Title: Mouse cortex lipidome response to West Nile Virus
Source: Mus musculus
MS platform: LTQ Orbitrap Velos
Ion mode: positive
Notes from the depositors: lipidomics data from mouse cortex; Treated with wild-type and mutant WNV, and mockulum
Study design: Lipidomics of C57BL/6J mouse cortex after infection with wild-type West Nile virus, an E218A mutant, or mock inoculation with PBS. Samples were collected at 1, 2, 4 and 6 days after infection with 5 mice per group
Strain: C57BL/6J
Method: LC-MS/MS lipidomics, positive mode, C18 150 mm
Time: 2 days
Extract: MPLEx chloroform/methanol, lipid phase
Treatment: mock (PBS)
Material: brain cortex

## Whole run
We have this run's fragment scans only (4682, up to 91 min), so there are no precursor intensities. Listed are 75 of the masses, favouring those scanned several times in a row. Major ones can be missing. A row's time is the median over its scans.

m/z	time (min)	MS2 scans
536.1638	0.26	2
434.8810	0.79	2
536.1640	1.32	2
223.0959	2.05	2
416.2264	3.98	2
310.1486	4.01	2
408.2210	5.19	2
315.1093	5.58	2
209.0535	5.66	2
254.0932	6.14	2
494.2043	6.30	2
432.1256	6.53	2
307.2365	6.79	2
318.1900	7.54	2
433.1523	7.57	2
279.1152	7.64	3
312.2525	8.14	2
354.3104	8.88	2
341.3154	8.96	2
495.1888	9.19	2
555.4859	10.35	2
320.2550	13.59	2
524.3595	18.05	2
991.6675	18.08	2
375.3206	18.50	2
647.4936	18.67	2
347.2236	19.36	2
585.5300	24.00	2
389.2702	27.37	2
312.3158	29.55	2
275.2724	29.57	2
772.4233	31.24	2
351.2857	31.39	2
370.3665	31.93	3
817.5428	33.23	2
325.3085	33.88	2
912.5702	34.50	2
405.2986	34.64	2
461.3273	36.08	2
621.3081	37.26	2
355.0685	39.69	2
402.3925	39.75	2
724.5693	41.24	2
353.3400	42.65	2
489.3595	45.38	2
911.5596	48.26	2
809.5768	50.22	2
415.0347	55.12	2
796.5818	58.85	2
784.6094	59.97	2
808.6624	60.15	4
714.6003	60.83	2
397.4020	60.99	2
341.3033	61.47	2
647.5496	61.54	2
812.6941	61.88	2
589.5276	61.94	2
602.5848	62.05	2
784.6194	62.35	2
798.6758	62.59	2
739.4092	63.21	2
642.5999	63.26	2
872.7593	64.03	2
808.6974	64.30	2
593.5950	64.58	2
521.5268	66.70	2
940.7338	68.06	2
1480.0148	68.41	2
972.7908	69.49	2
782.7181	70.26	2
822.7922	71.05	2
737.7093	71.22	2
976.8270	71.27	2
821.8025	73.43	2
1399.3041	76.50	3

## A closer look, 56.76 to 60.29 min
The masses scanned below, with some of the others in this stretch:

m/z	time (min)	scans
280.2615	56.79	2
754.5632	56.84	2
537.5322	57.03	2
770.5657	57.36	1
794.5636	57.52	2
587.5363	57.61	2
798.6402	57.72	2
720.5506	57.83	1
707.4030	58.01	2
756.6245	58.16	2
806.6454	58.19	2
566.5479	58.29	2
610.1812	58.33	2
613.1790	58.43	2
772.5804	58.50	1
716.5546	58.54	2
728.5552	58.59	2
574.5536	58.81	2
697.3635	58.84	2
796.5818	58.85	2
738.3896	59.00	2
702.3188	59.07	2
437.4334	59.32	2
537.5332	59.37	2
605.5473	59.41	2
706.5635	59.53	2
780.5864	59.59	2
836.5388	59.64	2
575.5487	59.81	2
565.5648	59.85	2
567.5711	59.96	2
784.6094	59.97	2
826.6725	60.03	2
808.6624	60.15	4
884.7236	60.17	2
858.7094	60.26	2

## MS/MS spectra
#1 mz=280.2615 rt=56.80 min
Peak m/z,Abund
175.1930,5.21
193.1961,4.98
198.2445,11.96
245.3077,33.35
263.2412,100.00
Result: The ion is C18H34NO+. A better scan would help confirm this. Some main peaks are unassigned, so the spectrum may be mixed.

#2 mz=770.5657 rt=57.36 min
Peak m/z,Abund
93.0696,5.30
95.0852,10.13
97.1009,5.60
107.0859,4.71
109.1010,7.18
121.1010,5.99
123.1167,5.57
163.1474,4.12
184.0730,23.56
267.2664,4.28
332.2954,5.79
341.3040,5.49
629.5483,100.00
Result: The ion is C43H81NO8P+.
Annotated peaks: 629.5483: C41H73O4+ | 341.3040: C21H41O3+ | 332.2954: C22H38NO+ | 184.0730: C5H15NO4P+ | 163.1474: C12H19+ | 123.1167: C9H15+ | 121.1010: C9H13+ | 109.1010: C8H13+ | 107.0859: C8H11+ | 97.1009: C7H13+ | 95.0852: C7H11+ | 93.0696: C7H9+

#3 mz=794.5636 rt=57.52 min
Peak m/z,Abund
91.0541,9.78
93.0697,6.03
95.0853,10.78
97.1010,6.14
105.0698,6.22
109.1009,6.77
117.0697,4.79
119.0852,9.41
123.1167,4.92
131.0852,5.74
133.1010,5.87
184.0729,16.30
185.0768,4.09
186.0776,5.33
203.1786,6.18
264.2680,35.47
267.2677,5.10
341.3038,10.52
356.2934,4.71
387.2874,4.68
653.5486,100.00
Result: The ion is C45H81NO8P+. Likely class: Glycerophospholipids.
Annotated peaks: 653.5486: C43H73O4+ | 387.2874: C25H39O3+ | 356.2934: C24H38NO+ | 341.3038: C21H41O3+ | 267.2677: C18H35O+ | 264.2680: C18H34N+ | 203.1786: C15H23+ | 184.0729: C5H15NO4P+ | 133.1010: C10H13+ | 131.0852: C10H11+ | 123.1167: C9H15+ | 119.0852: C9H11+ | 117.0697: C9H9+ | 109.1009: C8H13+ | 105.0698: C8H9+ | 97.1010: C7H13+ | 95.0853: C7H11+ | 93.0697: C7H9+ | 91.0541: C7H7+

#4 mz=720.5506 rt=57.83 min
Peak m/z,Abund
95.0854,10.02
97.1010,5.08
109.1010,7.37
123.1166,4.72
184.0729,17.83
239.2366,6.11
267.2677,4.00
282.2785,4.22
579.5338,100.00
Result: The ion is C39H79NO8P+. Likely class: Glycerophospholipids.
Annotated peaks: 579.5338: C37H71O4+ | 282.2785: C18H36NO+ | 267.2677: C18H35O+ | 239.2366: C16H31O+ | 184.0729: C5H15NO4P+ | 123.1166: C9H15+ | 109.1010: C8H13+ | 97.1010: C7H13+ | 95.0854: C7H11+

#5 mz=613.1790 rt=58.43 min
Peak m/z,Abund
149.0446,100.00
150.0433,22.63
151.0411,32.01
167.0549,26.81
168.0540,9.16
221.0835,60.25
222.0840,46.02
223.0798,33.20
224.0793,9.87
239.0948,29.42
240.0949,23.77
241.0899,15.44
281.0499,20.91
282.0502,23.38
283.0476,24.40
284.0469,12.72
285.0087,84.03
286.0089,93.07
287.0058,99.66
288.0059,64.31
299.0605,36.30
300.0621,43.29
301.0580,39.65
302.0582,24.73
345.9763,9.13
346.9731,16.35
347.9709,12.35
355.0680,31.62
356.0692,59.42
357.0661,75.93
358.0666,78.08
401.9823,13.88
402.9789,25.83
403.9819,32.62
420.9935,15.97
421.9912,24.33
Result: Fragments with one fitting formula: 149.0446 C5H9O5+. No formula scored well. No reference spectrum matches.

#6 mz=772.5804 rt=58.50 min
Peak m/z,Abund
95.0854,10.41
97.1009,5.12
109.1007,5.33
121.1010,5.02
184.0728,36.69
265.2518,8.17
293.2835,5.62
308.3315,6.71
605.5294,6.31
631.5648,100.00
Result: The ion is C43H83NO8P+. Likely class: Glycerophospholipids.
Annotated peaks: 631.5648: C41H75O4+ | 605.5294: C42H69O2+ | 308.3315: C21H42N+ | 293.2835: C20H37O+ | 265.2518: C18H33O+ | 184.0728: C5H15NO4P+ | 121.1010: C9H13+ | 109.1007: C8H13+ | 97.1009: C7H13+ | 95.0854: C7H11+

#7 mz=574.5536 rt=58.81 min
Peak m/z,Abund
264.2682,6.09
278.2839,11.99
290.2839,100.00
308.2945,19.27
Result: The ion is C38H72NO2+.
Annotated peaks: 308.2945: C20H38NO+ | 290.2839: C20H36N+ | 278.2839: C19H36N+ | 264.2682: C18H34N+

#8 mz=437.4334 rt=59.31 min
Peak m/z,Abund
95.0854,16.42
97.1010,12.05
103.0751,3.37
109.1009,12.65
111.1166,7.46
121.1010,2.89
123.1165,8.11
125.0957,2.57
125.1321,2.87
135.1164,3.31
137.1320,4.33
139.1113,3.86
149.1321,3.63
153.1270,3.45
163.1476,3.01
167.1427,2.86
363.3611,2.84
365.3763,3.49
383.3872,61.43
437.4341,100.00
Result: Ion formula probably C29H57O2+. Another ion of the same compound would help confirm this.
Annotated peaks: 437.4341: C29H57O2+ (precursor) | 383.3872: C25H51O2+ loss of C4H6 | 365.3763: C25H49O+ loss of C4H8O | 363.3611: C25H47O+ loss of C4H10O | 167.1427: C11H19O+ | 163.1476: C12H19+ | 153.1270: C10H17O+ | 149.1321: C11H17+ | 139.1113: C9H15O+ | 137.1320: C10H17+ | 135.1164: C10H15+ | 125.1321: C9H17+ | 125.0957: C8H13O+ | 123.1165: C9H15+ | 121.1010: C9H13+ | 111.1166: C8H15+ | 109.1009: C8H13+ | 103.0751: C5H11O2+ | 97.1010: C7H13+ | 95.0854: C7H11+

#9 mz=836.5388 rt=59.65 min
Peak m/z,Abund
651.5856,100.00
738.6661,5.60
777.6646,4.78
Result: [M+H]+ of PS 40:6, C46H78NO10P. A better scan would help confirm this.

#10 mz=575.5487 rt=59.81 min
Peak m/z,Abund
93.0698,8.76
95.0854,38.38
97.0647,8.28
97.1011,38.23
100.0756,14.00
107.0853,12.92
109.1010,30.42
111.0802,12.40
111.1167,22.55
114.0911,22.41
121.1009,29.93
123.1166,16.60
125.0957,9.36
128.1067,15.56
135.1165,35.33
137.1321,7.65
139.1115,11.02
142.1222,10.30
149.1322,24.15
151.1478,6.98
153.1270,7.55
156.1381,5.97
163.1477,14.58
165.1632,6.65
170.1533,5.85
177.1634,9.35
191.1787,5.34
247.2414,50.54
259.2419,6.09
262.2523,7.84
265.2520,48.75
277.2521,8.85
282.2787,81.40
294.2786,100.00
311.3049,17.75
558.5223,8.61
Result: C37H71N2O2+; most likely C37H70N2O2 as [M+H]+. No structure assigned.
Chance of each structure for C37H70N2O2 [M+H]+: N-[[[(E)-octadec-9-enoyl]amino]methyl]octadec-9-enamide, CCCCCCCCC=CCCCCCCCC(=O)NCNC(=O)CCCCCCCC=CCCCCCCCC (43%) | other (57%)
Annotated peaks: 558.5223: C37H68NO2+ loss of NH3 | 311.3049: C19H39N2O+ | 294.2786: C19H36NO+ | 282.2787: C18H36NO+ | 277.2521: C19H33O+ | 265.2520: C18H33O+ | 262.2523: C18H32N+ | 259.2419: C19H31+ | 247.2414: C18H31+ | 191.1787: C14H23+ | 177.1634: C13H21+ | 170.1533: C10H20NO+ | 165.1632: C12H21+ | 163.1477: C12H19+ | 156.1381: C9H18NO+ | 153.1270: C10H17O+ | 151.1478: C11H19+ | 149.1322: C11H17+ | 142.1222: C8H16NO+ | 139.1115: C9H15O+ | 137.1321: C10H17+ | 135.1165: C10H15+ | 128.1067: C7H14NO+ | 125.0957: C8H13O+ | 123.1166: C9H15+ | 121.1009: C9H13+ | 114.0911: C6H12NO+ | 111.1167: C8H15+ | 111.0802: C7H11O+ | 109.1010: C8H13+ | 107.0853: C8H11+ | 100.0756: C5H10NO+ | 97.1011: C7H13+ | 97.0647: C6H9O+ | 95.0854: C7H11+ | 93.0698: C7H9+

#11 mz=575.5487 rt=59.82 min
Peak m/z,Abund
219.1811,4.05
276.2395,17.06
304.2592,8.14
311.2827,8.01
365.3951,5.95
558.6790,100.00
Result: The ion is C37H71N2O2+. A better scan would help confirm this.

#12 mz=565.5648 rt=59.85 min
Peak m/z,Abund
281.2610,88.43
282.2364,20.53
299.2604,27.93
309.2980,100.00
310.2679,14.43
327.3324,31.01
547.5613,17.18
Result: The ion is C36H73N2O2+. A better scan would help confirm this.

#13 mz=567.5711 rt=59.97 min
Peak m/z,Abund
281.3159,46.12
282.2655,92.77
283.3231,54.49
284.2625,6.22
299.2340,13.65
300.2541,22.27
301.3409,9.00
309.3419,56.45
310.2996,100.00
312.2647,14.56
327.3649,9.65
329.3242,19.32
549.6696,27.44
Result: Ion formula probably C36H73N2O2+. The selected precursor is its M+2 isotope peak.

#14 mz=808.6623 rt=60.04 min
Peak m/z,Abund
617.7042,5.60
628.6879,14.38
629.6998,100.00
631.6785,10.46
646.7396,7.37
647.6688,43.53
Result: The ion is C48H90NO8+. A better scan would help confirm this.

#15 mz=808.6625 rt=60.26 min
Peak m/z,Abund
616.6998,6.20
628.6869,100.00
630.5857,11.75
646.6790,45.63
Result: The ion is C48H90NO8+. Likely class: Sphingolipids. A better scan would help confirm this.

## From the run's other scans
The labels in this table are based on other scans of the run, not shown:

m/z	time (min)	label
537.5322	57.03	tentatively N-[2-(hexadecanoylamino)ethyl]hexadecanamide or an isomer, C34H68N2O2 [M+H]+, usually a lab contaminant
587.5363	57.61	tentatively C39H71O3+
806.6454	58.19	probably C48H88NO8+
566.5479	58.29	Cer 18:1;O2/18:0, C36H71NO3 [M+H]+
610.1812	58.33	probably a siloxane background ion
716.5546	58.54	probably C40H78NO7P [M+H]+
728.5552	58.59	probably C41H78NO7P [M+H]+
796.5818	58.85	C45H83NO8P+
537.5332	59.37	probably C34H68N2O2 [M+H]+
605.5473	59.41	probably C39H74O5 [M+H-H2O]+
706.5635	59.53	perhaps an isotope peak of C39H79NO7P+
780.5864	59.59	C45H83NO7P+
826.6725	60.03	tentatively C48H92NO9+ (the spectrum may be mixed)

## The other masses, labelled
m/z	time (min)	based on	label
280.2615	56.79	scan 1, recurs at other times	probably C18H34NO+ (the spectrum may be mixed) (perhaps background, or a peak's tail)
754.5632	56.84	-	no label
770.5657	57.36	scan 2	C43H81NO8P+
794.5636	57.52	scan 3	C45H81NO8P+
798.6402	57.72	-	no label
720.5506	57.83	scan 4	C39H79NO8P+
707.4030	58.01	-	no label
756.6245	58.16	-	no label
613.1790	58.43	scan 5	no label
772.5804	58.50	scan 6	C43H83NO8P+
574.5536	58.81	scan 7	C38H72NO2+
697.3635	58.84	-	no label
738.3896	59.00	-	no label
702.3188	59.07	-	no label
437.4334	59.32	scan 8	tentatively C29H57O2+
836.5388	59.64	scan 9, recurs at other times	likely PS 40:6, C46H78NO10P [M+H]+ (perhaps background, or a peak's tail)
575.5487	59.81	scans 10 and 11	probably C37H70N2O2 [M+H]+
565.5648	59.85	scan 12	probably C36H73N2O2+
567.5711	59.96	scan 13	perhaps an isotope peak of C36H73N2O2+
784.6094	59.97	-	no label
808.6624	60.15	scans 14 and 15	probably C48H90NO8+
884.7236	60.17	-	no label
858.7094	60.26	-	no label